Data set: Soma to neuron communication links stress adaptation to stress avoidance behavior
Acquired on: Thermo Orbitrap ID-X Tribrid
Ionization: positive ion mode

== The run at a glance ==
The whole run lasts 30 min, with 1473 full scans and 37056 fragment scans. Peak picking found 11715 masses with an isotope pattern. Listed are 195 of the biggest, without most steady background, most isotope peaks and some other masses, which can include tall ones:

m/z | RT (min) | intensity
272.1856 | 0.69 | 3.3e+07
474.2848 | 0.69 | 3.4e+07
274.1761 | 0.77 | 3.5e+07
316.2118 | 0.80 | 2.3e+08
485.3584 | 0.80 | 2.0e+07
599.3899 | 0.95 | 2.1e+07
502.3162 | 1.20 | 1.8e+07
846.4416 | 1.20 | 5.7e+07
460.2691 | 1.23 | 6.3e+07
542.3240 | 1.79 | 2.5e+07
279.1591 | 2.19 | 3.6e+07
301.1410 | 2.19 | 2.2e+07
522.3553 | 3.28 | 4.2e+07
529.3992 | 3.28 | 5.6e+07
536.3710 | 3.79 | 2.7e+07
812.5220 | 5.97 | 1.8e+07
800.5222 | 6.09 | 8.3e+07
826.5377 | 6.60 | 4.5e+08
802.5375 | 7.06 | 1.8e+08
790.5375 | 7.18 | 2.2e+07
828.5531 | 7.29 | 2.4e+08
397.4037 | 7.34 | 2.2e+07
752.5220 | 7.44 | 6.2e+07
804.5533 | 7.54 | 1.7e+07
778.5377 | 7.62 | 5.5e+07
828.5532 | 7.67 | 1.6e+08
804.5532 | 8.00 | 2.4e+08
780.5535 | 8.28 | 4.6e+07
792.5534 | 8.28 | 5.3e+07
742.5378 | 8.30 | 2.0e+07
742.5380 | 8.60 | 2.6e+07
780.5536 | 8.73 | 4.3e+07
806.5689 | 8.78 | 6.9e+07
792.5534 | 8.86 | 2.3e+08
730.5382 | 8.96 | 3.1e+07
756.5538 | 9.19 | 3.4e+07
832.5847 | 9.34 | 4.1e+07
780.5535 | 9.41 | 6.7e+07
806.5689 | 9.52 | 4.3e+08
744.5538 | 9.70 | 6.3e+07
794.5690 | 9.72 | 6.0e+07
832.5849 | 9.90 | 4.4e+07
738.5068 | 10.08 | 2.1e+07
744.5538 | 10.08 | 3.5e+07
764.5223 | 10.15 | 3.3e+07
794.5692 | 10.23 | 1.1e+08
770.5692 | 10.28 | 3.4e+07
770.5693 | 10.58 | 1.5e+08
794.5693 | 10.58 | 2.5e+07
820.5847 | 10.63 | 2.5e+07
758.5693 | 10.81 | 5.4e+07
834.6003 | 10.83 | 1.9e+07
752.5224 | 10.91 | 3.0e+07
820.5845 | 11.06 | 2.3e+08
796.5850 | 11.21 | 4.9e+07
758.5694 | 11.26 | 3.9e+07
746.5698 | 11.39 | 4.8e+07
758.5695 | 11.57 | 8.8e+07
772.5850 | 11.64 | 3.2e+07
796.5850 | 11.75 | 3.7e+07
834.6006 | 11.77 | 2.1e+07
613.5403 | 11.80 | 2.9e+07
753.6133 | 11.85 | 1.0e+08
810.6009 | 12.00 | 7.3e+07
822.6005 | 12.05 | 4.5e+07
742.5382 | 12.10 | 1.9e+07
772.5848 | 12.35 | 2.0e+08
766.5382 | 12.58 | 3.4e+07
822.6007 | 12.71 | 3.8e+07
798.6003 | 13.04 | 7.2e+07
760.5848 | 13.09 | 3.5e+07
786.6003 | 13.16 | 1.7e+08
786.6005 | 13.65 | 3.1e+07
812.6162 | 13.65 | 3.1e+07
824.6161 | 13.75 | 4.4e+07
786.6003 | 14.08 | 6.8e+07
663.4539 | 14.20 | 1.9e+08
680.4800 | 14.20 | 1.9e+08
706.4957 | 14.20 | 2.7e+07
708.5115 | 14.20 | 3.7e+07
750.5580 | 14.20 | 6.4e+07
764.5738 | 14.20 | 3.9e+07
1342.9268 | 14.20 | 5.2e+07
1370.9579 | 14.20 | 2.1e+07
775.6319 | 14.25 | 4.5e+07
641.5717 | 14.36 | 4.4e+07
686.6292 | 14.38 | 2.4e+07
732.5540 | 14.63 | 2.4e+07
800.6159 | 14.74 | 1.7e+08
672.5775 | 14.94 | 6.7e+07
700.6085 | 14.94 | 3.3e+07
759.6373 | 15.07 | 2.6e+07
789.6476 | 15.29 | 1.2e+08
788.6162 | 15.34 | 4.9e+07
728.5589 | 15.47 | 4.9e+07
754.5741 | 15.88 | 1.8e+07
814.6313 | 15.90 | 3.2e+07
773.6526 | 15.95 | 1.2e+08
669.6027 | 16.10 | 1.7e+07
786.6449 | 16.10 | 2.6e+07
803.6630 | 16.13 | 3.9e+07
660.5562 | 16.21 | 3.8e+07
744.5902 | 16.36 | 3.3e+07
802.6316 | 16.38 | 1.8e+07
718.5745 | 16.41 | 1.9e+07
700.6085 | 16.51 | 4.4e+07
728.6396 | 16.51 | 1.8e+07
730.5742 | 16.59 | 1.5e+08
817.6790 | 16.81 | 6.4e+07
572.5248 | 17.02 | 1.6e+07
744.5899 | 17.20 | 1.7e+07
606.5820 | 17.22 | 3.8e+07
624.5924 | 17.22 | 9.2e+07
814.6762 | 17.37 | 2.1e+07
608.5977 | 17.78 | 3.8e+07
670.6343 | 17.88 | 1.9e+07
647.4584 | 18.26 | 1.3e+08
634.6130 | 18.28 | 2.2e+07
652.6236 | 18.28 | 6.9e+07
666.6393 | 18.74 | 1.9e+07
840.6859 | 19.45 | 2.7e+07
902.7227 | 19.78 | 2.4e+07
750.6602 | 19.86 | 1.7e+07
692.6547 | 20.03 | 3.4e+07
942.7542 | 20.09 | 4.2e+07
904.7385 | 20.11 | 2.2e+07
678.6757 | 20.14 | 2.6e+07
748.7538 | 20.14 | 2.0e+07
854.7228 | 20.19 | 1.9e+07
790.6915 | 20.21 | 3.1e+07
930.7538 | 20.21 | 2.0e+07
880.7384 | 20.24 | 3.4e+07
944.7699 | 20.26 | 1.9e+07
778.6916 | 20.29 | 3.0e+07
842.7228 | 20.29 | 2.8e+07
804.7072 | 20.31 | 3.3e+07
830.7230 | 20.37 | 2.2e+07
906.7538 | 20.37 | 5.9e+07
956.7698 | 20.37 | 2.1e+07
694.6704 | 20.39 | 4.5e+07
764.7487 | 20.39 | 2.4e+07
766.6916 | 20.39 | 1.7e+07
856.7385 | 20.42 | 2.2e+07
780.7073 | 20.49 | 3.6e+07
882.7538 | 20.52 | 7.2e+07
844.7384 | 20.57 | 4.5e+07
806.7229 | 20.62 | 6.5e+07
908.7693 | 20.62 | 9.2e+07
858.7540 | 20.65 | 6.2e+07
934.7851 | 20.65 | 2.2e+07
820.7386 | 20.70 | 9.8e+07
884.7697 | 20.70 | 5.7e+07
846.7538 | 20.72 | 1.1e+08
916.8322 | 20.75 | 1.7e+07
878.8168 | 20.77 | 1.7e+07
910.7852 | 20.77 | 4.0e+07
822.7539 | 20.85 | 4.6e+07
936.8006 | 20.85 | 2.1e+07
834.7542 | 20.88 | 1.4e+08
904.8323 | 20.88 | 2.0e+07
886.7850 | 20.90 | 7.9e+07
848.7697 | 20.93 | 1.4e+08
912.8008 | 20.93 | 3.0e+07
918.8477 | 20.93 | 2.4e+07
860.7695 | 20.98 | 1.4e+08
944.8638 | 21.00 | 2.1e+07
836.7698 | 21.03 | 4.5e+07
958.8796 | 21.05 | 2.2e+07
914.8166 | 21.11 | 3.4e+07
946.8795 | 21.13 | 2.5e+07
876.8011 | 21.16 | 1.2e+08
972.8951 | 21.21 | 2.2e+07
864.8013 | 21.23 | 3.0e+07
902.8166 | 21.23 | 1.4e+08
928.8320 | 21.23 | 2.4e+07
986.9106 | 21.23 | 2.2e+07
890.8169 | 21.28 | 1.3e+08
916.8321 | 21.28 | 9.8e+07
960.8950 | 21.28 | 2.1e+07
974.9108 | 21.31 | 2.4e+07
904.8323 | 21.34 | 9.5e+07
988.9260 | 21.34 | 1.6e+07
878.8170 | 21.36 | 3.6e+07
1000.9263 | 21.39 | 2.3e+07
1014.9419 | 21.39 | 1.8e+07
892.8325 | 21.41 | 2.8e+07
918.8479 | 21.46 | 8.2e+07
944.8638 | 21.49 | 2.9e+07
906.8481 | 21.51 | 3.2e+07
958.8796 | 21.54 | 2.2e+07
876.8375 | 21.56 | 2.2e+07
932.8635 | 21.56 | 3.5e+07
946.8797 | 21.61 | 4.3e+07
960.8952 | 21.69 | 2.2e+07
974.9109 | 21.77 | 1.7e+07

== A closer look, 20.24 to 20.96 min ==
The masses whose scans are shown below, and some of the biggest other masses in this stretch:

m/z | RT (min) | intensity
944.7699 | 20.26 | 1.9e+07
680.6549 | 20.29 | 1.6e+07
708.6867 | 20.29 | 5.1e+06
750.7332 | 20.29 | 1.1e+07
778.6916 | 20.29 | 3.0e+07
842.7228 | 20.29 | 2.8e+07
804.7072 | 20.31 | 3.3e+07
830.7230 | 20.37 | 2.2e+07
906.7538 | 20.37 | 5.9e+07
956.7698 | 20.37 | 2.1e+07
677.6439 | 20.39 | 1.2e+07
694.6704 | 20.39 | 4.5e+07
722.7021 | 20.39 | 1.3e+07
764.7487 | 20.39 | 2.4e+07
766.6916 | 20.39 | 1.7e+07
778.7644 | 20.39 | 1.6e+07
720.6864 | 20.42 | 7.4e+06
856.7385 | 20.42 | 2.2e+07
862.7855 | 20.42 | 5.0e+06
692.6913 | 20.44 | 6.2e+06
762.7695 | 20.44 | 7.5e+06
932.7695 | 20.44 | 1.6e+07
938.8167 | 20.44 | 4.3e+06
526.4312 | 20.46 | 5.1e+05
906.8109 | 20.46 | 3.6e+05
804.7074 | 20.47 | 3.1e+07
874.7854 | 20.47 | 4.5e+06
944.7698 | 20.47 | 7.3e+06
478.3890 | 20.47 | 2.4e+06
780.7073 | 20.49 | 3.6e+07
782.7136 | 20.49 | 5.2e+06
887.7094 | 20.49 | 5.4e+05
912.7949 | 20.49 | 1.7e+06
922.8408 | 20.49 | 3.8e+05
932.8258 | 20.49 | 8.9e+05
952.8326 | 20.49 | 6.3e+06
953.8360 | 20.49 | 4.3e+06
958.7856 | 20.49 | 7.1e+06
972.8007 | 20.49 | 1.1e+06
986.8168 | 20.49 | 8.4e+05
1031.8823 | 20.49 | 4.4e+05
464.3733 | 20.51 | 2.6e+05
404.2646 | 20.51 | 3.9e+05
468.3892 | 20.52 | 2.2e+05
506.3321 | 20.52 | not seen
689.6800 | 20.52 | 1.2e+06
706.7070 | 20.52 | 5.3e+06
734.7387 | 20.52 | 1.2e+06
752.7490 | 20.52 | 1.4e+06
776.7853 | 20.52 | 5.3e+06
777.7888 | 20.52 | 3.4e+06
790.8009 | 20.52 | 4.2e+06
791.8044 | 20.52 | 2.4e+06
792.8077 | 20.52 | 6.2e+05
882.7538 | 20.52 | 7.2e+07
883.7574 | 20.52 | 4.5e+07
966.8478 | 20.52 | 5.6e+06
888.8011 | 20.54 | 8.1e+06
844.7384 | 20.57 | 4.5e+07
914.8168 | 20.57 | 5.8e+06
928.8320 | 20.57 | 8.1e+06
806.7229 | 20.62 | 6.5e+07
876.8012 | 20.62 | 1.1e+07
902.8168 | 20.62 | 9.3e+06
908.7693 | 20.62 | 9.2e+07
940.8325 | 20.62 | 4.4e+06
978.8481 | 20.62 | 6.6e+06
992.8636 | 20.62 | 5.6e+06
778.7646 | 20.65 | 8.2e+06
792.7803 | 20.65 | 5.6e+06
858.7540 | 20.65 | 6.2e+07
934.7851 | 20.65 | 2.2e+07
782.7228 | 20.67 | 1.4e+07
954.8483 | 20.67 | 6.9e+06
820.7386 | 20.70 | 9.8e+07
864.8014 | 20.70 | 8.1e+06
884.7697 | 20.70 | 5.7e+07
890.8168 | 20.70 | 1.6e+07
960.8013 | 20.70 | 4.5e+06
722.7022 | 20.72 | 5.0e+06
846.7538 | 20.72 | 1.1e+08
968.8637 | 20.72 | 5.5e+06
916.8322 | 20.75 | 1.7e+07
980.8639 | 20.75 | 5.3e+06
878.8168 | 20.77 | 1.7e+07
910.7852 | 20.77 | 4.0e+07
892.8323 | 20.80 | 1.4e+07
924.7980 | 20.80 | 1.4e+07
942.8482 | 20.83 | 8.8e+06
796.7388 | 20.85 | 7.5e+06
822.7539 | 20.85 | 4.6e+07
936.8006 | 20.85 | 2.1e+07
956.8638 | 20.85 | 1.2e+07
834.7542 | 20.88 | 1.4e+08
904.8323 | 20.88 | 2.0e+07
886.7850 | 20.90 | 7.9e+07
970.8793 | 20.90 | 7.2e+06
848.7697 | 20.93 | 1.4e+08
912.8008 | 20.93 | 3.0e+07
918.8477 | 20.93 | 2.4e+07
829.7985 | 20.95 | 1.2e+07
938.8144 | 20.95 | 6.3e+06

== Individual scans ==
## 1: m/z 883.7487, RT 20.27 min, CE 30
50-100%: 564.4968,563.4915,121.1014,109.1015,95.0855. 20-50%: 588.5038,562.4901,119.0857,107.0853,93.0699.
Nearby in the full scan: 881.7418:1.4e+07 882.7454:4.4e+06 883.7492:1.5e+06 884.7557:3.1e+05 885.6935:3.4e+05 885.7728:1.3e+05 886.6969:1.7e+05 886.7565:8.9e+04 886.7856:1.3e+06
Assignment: The ion is C55H99N2O6+. This ion alone may not settle the call. Estimated probability 0.92.
Fragment ions: m/z 564.4968 C35H66NO4+ | m/z 563.4915 C38H63N2O+ | m/z 121.1014 C9H13+ | m/z 119.0857 C9H11+ | m/z 109.1015 C8H13+ | m/z 107.0853 C8H11+ | m/z 95.0855 C7H11+ | m/z 93.0699 C7H9+

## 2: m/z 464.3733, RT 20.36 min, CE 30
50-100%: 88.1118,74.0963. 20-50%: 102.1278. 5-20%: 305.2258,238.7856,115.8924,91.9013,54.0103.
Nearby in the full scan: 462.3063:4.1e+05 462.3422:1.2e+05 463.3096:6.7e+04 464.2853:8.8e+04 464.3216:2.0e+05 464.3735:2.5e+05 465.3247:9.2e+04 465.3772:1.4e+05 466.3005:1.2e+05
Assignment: The ion is C28H50NO4+. Estimated probability 0.98.
Fragment ions: m/z 102.1278 C6H16N+ | m/z 88.1118 C5H14N+ | m/z 74.0963 C4H12N+

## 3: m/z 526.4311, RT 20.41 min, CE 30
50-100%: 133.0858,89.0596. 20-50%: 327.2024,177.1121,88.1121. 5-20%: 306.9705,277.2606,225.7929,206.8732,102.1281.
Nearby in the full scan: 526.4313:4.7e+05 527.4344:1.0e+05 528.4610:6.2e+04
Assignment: The ion is C27H60NO8+. Estimated probability 0.99. Class: Organooxygen compounds.

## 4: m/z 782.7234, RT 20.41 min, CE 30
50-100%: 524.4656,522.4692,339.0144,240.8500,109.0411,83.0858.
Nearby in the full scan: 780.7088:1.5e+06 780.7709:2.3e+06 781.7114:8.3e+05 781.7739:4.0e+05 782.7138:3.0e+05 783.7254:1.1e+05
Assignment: Ion formula probably C48H96NO6+.

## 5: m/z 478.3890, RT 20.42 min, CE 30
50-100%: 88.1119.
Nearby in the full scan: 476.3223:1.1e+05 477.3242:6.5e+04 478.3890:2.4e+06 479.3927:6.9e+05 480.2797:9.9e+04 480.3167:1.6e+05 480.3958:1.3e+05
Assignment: The ion is C29H52NO4+. Estimated probability 0.93. Class: Steroids and steroid derivatives.
Fragment ions: m/z 88.1119 C5H14N+

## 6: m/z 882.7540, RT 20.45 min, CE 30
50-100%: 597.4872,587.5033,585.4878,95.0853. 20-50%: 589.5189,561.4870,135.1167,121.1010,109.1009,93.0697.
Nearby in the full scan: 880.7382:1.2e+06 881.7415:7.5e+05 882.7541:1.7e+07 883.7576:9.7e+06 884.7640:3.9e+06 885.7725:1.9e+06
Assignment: [M+NH4]+ of TG 53:6, C56H96O6 (rule-based lipid annotation). Only the total of carbons and double bonds is known.
Fragment ions: m/z 597.4872 C39H65O4+ | m/z 589.5189 C38H69O4+ | m/z 587.5033 C38H67O4+ | m/z 585.4878 C38H65O4+ | m/z 561.4870 C36H65O4+ | m/z 135.1167 C10H15+ | m/z 121.1010 C9H13+ | m/z 109.1009 C8H13+ | m/z 95.0853 C7H11+ | m/z 93.0697 C7H9+

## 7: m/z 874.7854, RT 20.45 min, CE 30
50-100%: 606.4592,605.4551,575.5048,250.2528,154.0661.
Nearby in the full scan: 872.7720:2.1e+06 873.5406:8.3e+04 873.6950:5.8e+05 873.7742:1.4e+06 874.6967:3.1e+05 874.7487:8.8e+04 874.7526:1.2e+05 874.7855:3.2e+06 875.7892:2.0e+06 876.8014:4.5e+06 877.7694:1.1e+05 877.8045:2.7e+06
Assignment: The ion is C55H104NO6+.

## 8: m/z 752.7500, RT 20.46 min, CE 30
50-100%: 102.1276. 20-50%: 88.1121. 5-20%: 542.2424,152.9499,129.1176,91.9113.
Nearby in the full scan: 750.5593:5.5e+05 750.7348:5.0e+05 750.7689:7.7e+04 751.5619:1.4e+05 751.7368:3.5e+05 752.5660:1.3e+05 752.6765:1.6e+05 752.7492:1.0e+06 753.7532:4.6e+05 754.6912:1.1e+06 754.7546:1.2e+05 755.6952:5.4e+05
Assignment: Ion formula probably C48H98NO4+. A better scan would help confirm this. Estimated probability 0.70.

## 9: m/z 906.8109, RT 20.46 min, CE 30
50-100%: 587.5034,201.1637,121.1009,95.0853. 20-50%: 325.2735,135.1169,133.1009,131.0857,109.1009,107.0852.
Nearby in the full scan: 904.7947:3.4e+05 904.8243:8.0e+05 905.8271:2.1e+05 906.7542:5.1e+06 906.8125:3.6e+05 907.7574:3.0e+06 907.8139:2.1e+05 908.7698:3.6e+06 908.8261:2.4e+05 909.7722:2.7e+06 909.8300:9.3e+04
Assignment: Ion formula probably C56H108NO7+. This ion alone may not settle the call. Estimated probability 0.66. The spectrum may be mixed.
Fragment ions: m/z 325.2735 C20H37O3+ | m/z 201.1637 C15H21+ | m/z 135.1169 C10H15+ | m/z 133.1009 C10H13+ | m/z 131.0857 C10H11+ | m/z 121.1009 C9H13+ | m/z 109.1009 C8H13+ | m/z 107.0852 C8H11+ | m/z 95.0853 C7H11+

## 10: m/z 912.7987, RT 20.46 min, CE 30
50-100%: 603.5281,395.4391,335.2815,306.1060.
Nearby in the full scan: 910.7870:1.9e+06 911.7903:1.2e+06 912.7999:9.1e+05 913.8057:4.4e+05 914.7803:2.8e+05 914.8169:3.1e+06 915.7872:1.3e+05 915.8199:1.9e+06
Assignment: Ion formula probably C58H106NO6+. A better scan would help confirm this.

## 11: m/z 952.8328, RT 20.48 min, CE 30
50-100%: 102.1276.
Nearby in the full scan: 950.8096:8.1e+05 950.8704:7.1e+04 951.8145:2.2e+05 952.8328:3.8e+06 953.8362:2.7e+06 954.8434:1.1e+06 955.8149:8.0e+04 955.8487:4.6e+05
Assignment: The ion is C61H110NO6+. Estimated probability 0.94. Class: Glycerolipids.

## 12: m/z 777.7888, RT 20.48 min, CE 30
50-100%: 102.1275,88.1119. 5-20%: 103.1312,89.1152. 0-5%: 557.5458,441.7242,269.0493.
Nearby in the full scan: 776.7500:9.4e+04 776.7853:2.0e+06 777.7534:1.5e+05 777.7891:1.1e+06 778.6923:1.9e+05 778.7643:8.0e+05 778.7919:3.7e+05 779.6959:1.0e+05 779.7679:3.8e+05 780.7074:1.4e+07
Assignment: Fragments with one fitting formula: 102.1275 C6H16N+, 88.1119 C5H14N+. No formula scored well. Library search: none.

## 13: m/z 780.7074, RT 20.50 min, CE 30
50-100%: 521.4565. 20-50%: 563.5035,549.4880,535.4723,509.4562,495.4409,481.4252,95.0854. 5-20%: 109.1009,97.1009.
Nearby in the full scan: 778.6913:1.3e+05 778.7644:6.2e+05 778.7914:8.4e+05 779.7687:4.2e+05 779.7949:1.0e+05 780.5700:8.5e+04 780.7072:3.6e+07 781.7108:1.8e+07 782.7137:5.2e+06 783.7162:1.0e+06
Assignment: Level 3: TG 45:1 | C48H90O6 | [M+NH4]+.
Fragment ions: m/z 563.5035 C36H67O4+ | m/z 549.4880 C35H65O4+ | m/z 535.4723 C34H63O4+ | m/z 521.4565 C33H61O4+ | m/z 509.4562 C32H61O4+ | m/z 495.4409 C31H59O4+ | m/z 481.4252 C30H57O4+ | m/z 109.1009 C8H13+ | m/z 97.1009 C7H13+ | m/z 95.0854 C7H11+

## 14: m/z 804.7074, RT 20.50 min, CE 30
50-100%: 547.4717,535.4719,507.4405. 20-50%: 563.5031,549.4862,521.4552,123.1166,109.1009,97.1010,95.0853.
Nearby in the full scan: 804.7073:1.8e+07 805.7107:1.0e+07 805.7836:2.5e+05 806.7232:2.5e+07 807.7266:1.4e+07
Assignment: Level 3: TG 47:3 | C50H90O6 | [M+NH4]+. Only the total of carbons and double bonds is known.
Fragment ions: m/z 563.5031 C36H67O4+ | m/z 549.4862 C35H65O4+ | m/z 547.4717 C35H63O4+ | m/z 535.4719 C34H63O4+ | m/z 521.4552 C33H61O4+ | m/z 507.4405 C32H59O4+ | m/z 123.1166 C9H15+ | m/z 109.1009 C8H13+ | m/z 97.1010 C7H13+ | m/z 95.0853 C7H11+

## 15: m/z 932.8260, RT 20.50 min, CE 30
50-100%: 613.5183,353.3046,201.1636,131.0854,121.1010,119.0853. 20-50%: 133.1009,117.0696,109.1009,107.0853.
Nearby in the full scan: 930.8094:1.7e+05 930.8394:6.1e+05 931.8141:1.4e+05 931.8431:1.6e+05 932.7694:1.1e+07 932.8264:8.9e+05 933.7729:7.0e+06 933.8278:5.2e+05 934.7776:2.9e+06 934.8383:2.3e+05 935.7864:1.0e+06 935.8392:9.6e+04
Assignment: Fragments with one fitting formula: 133.1009 C10H13+, 131.0854 C10H11+, 121.1010 C9H13+, 119.0853 C9H11+, 117.0696 C9H9+, 109.1009 C8H13+, 107.0853 C8H11+. No formula scored well. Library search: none. The spectrum may be mixed.

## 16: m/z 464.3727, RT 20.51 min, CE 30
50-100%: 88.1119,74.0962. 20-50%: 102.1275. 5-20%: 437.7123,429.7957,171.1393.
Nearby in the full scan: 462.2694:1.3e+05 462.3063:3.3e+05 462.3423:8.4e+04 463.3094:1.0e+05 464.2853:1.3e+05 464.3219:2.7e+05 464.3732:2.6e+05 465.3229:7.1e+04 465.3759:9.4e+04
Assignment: Ion formula probably C28H50NO4+. Estimated probability 0.87. The spectrum may be mixed.
Fragment ions: m/z 102.1275 C6H16N+ | m/z 88.1119 C5H14N+ | m/z 74.0962 C4H12N+

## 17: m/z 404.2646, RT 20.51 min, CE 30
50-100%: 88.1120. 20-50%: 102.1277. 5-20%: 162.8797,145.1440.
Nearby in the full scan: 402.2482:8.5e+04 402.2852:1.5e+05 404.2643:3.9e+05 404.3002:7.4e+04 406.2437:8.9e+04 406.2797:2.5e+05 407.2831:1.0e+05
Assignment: Ion formula probably C20H38NO7+. A better scan would help confirm this. Estimated probability 0.85.
Fragment ions: m/z 102.1277 C6H16N+ | m/z 88.1120 C5H14N+

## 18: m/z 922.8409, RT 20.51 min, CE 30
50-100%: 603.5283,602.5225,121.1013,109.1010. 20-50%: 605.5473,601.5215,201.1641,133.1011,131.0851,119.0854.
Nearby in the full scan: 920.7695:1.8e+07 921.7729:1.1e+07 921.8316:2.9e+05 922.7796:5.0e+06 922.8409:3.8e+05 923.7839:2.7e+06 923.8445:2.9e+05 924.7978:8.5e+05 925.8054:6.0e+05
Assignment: Fragments with one fitting formula: 133.1011 C10H13+, 131.0851 C10H11+, 121.1013 C9H13+, 119.0854 C9H11+, 109.1010 C8H13+. No formula scored well. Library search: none. The spectrum may be mixed.

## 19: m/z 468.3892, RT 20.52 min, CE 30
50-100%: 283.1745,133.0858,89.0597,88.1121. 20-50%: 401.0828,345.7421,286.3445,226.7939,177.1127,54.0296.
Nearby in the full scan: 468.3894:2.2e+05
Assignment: Ion formula probably C24H54NO7+. A better scan would help confirm this. Estimated probability 0.70.
Fragment ions: m/z 283.1745 C12H27O7+

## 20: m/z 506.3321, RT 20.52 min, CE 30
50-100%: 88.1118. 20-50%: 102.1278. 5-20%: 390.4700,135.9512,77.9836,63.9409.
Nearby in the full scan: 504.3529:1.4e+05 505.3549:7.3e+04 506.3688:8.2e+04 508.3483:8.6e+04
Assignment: Fragments with one fitting formula: 102.1278 C6H16N+, 88.1118 C5H14N+. Ranked ion formulas (unconfirmed): C25H48NO9+ 0.31. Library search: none.

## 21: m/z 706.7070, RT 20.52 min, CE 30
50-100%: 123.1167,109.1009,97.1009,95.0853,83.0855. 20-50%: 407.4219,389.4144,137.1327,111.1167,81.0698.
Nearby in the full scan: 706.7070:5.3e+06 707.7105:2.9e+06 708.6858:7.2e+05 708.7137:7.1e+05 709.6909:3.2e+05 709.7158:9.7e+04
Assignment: C46H92NO3+; most likely C46H88O3 as [M+NH4]+. No structure assigned. Estimated probability 0.98.
Fragment ions: m/z 389.4144 C28H53+ | m/z 137.1327 C10H17+ | m/z 123.1167 C9H15+ | m/z 111.1167 C8H15+ | m/z 109.1009 C8H13+ | m/z 97.1009 C7H13+ | m/z 95.0853 C7H11+ | m/z 83.0855 C6H11+ | m/z 81.0698 C6H9+

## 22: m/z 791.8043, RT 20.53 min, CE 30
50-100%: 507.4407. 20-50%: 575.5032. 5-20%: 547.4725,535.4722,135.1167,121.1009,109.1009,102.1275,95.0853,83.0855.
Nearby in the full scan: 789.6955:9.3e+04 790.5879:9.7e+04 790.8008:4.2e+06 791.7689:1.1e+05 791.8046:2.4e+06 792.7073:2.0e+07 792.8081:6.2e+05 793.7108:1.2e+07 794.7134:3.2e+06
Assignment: Fragments with one fitting formula: 135.1167 C10H15+, 121.1009 C9H13+, 109.1009 C8H13+, 102.1275 C6H16N+, 95.0853 C7H11+, 83.0855 C6H11+. No formula scored well. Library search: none.

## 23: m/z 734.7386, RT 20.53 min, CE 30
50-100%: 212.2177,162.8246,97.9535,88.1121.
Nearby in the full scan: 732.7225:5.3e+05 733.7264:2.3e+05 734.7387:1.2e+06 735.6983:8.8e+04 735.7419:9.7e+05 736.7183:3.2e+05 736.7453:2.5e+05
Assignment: Ion formula probably C48H96NO3+. This ion alone may not settle the call. Some main peaks are unassigned, so the spectrum may be mixed.

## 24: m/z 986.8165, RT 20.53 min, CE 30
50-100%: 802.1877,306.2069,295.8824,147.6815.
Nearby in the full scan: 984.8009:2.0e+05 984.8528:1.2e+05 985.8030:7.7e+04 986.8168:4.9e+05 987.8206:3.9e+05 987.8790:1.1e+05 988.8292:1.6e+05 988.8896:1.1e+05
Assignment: Ion formula probably C64H108NO6+. A better scan would help confirm this. Some main peaks are unassigned, so the spectrum may be mixed.

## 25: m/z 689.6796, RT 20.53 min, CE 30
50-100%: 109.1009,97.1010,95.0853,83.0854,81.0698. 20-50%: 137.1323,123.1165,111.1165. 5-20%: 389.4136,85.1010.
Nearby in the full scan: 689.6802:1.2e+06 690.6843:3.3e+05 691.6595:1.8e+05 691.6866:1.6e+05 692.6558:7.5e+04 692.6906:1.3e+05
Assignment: Elutes with scan 21, and together they fit one molecule, C46H88O3, as [M+NH4]+ there and [M+H]+ here. So this ion is probably C46H89O3+.
Fragment ions: m/z 389.4136 C28H53+ | m/z 137.1323 C10H17+ | m/z 123.1165 C9H15+ | m/z 111.1165 C8H15+ | m/z 109.1009 C8H13+ | m/z 97.1010 C7H13+ | m/z 95.0853 C7H11+ | m/z 85.1010 C6H13+ | m/z 83.0854 C6H11+ | m/z 81.0698 C6H9+

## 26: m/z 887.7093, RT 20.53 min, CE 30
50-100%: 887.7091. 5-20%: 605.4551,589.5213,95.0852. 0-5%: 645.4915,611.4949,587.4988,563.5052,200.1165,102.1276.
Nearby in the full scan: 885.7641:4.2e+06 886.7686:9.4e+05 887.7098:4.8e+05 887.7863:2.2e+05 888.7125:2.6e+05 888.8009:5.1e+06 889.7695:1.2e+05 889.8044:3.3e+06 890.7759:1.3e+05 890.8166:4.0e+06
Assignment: Appears at about the same time as scan 6, and the two masses fit one molecule, C56H96O6, as [M+NH4]+ there and [M+Na]+ here. That would make the ion C56H96NaO6+.

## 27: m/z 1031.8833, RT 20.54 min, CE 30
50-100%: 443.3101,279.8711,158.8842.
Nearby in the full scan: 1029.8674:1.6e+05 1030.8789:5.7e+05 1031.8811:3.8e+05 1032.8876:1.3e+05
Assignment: Ion formula probably C67H116NO6+. What was isolated is the M+1 isotope of that ion.

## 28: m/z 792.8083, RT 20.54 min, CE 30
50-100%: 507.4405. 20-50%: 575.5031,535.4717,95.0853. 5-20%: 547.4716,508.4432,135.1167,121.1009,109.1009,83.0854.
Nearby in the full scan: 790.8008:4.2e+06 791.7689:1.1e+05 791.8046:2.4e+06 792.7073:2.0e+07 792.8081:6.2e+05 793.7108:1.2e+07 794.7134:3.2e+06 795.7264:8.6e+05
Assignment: Fragments with one fitting formula: 135.1167 C10H15+, 121.1009 C9H13+, 109.1009 C8H13+, 95.0853 C7H11+, 83.0854 C6H11+. No formula scored well. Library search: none. The spectrum may be mixed.

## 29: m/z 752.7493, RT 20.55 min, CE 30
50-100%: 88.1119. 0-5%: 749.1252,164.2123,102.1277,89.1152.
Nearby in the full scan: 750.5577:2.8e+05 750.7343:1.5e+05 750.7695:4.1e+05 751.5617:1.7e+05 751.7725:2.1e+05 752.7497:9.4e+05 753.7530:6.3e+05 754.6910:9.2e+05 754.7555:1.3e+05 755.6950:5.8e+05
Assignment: Ion formula probably C48H98NO4+. Estimated probability 0.65.

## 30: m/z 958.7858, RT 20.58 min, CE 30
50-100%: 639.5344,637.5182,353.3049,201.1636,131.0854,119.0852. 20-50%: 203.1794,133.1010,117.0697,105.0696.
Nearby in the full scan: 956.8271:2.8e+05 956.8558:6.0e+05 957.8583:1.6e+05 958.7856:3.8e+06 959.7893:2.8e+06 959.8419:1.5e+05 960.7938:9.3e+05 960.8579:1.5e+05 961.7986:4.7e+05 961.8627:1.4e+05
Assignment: Lipid: TG 59:10 (C62H100O6, [M+NH4]+). Only the total of carbons and double bonds is known.
Fragment ions: m/z 639.5344 C42H71O4+ | m/z 637.5182 C42H69O4+ | m/z 353.3049 C22H41O3+ | m/z 203.1794 C15H23+ | m/z 201.1636 C15H21+ | m/z 133.1010 C10H13+ | m/z 131.0854 C10H11+ | m/z 119.0852 C9H11+ | m/z 117.0697 C9H9+ | m/z 105.0696 C8H9+

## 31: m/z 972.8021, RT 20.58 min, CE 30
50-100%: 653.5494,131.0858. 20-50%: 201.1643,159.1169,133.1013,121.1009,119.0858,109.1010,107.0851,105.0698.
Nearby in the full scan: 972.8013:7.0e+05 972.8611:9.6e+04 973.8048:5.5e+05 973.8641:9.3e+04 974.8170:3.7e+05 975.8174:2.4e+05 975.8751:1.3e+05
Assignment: C63H106NO6+; most likely C63H102O6 as [M+NH4]+. No structure assigned. Estimated probability 0.94. Class: Glycerolipids.
Fragment ions: m/z 653.5494 C43H73O4+ | m/z 201.1643 C15H21+ | m/z 159.1169 C12H15+ | m/z 133.1013 C10H13+ | m/z 131.0858 C10H11+ | m/z 121.1009 C9H13+ | m/z 119.0858 C9H11+ | m/z 109.1010 C8H13+ | m/z 107.0851 C8H11+ | m/z 105.0698 C8H9+

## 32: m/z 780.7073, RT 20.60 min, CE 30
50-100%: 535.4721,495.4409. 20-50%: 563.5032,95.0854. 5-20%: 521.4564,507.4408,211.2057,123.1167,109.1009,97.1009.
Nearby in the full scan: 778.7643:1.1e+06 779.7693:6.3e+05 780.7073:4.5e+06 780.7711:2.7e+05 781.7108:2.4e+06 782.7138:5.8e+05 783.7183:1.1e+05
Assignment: Level 3: TG 45:1 | C48H90O6 | [M+NH4]+.
Fragment ions: m/z 563.5032 C36H67O4+ | m/z 535.4721 C34H63O4+ | m/z 521.4564 C33H61O4+ | m/z 507.4408 C32H59O4+ | m/z 495.4409 C31H59O4+ | m/z 211.2057 C14H27O+ | m/z 123.1167 C9H15+ | m/z 109.1009 C8H13+ | m/z 97.1009 C7H13+ | m/z 95.0854 C7H11+

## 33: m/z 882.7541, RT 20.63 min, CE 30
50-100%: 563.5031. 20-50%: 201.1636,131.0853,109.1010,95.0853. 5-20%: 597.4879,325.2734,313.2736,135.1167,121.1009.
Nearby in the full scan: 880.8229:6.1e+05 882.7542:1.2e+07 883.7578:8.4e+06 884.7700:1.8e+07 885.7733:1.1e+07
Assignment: Lipid: TG 53:6 (C56H96O6, [M+NH4]+).
Fragment ions: m/z 597.4879 C39H65O4+ | m/z 563.5031 C36H67O4+ | m/z 325.2734 C20H37O3+ | m/z 313.2736 C19H37O3+ | m/z 201.1636 C15H21+ | m/z 135.1167 C10H15+ | m/z 131.0853 C10H11+ | m/z 121.1009 C9H13+ | m/z 109.1010 C8H13+ | m/z 95.0853 C7H11+

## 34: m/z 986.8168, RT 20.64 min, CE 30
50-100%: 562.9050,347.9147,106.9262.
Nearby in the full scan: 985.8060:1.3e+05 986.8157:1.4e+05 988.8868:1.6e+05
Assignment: Ion formula probably C64H108NO6+. A better scan would help confirm this. Some main peaks are unassigned, so the spectrum may be mixed.

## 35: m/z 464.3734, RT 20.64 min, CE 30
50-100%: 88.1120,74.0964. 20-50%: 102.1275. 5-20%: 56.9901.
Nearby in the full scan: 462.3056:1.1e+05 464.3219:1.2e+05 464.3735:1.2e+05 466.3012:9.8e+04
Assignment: The ion is C28H50NO4+. Estimated probability 0.98.
Fragment ions: m/z 102.1275 C6H16N+ | m/z 88.1120 C5H14N+ | m/z 74.0964 C4H12N+

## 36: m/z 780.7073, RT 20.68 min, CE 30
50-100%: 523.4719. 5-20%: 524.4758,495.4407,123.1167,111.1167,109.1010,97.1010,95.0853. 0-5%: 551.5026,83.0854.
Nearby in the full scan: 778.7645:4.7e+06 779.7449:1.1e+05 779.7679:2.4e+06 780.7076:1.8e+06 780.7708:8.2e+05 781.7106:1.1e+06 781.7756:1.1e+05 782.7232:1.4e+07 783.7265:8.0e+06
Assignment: Ion formula probably C48H94NO6+.
Fragment ions: m/z 551.5026 C35H67O4+ | m/z 523.4719 C33H63O4+ | m/z 495.4407 C31H59O4+ | m/z 123.1167 C9H15+ | m/z 111.1167 C8H15+ | m/z 109.1010 C8H13+ | m/z 97.1010 C7H13+ | m/z 95.0853 C7H11+ | m/z 83.0854 C6H11+

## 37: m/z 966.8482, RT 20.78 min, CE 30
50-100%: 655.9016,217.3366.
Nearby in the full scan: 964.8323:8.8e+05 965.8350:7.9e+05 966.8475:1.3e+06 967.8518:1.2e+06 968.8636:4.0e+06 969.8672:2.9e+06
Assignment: Ion formula probably C62H112NO6+. A better scan would help confirm this. Some main peaks are unassigned, so the spectrum may be mixed.

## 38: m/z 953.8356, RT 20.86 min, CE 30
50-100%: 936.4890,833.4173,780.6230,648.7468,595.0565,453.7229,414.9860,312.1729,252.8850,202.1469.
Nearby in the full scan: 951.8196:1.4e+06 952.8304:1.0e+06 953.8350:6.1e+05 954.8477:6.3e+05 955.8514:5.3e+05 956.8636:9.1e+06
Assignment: The ion is C61H110NO6+. What was isolated is the M+1 isotope of that ion.

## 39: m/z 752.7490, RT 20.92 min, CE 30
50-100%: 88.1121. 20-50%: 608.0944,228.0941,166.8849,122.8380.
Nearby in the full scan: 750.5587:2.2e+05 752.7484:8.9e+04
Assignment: Ion formula probably C48H98NO4+.

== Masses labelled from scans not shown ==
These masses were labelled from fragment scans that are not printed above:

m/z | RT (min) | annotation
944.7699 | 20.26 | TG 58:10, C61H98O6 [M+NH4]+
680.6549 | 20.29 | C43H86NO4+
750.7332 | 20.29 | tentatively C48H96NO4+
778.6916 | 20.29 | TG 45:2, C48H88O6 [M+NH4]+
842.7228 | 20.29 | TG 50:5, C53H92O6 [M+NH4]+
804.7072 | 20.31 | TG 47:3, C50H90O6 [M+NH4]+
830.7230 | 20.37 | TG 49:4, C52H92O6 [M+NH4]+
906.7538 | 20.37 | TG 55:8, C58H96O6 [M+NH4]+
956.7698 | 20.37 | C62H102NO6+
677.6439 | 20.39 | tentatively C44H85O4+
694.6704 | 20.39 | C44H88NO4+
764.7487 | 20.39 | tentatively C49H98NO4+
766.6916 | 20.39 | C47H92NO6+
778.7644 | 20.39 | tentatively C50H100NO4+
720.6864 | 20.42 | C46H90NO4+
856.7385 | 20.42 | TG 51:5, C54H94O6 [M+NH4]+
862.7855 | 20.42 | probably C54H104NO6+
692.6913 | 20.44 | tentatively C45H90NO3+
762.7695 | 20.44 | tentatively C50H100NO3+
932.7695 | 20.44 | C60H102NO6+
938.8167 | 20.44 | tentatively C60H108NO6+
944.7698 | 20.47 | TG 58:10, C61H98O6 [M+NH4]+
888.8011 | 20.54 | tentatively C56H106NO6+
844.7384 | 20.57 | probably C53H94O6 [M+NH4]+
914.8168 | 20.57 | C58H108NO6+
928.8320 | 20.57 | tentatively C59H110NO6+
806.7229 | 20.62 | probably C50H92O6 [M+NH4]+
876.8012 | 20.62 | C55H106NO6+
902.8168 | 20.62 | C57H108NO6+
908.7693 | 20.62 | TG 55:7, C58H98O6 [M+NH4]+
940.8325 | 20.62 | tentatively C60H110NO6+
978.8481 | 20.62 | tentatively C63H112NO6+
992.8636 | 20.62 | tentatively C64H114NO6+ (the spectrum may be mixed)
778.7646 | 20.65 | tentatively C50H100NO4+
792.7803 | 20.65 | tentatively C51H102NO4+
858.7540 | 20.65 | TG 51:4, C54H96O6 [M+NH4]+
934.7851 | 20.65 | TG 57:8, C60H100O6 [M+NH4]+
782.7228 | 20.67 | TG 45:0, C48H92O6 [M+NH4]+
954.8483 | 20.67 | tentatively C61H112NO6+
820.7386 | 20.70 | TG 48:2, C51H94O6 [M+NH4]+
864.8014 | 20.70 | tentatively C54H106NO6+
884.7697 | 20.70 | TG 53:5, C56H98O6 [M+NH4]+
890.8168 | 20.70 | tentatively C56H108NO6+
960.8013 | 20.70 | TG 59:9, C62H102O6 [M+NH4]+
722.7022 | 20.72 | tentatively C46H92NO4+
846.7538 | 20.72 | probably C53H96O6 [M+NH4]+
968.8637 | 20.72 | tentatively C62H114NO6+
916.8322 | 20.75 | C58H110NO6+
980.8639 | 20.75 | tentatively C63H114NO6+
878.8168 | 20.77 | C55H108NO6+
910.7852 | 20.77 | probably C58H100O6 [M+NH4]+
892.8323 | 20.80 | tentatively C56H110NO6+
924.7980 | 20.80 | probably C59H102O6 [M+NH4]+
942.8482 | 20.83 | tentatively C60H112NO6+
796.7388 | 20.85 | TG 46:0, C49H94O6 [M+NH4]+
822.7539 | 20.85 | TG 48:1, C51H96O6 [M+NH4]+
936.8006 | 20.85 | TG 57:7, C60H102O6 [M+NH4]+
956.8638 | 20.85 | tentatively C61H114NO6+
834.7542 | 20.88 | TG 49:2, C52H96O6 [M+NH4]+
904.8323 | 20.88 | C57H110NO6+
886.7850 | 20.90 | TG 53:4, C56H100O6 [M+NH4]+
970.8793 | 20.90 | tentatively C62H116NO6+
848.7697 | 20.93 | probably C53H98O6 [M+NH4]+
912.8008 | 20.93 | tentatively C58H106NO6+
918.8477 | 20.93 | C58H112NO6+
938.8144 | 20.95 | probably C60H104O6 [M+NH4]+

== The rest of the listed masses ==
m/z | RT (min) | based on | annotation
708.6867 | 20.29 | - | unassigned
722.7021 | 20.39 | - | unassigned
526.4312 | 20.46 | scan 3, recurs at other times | C27H60NO8+ (perhaps background, or a peak's tail)
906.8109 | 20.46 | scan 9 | tentatively C56H108NO7+ (the spectrum may be mixed)
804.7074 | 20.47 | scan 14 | TG 47:3, C50H90O6 [M+NH4]+
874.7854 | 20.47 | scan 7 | probably C55H104NO6+
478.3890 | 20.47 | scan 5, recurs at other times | C29H52NO4+ (perhaps background, or a peak's tail)
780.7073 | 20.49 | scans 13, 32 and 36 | TG 45:1, C48H90O6 [M+NH4]+
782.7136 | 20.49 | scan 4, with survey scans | probably an isotope peak of 780.7073, and not the ion that its scan alone suggests
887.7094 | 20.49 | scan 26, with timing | probably [M+Na]+ of the molecule that gives 882.7538 (TG 53:6)
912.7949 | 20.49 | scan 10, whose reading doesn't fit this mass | unassigned
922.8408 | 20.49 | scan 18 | unassigned
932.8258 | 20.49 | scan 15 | unassigned
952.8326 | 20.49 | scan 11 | C61H110NO6+
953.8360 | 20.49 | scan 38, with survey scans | probably an isotope peak of 952.8326
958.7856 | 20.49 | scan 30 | TG 59:10, C62H100O6 [M+NH4]+
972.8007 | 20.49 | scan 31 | probably C63H102O6 [M+NH4]+
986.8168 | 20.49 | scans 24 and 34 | tentatively C64H108NO6+ (the spectrum may be mixed)
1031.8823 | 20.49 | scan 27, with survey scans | probably an isotope peak of 1030.8778
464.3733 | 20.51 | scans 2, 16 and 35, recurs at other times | C28H50NO4+ (perhaps background, or a peak's tail)
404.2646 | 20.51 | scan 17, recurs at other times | tentatively C20H38NO7+ (perhaps background, or a peak's tail)
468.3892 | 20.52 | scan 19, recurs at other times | tentatively C24H54NO7+ (perhaps background, or a peak's tail)
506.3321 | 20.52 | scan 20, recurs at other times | unassigned (perhaps background, or a peak's tail)
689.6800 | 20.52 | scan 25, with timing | probably [M+H]+ of the molecule that gives 706.7070 (C46H88O3)
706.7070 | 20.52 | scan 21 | probably C46H88O3 [M+NH4]+
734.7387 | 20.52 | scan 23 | tentatively C48H96NO3+ (the spectrum may be mixed)
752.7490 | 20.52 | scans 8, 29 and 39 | tentatively C48H98NO4+
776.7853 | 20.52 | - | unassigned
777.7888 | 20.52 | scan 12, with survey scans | probably an isotope peak of 776.7853
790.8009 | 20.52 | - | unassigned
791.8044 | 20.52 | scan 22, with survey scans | probably an isotope peak of 790.8009
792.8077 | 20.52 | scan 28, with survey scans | probably an isotope peak of 790.8009
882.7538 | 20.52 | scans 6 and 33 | TG 53:6, C56H96O6 [M+NH4]+
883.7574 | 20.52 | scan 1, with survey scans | probably an isotope peak of 882.7538, and not the ion that its scan alone suggests
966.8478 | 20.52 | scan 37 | tentatively C62H112NO6+ (the spectrum may be mixed)
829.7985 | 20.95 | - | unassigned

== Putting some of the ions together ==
- At 20.52 min, 2 masses probably come from one molecule, TG 53:6 (C56H96O6): 882.7538 [M+NH4]+ and 887.7094 [M+Na]+.
- At 20.52 min, 2 masses probably come from one molecule, C46H88O3: 706.7070 [M+NH4]+ and 689.6800 [M+H]+.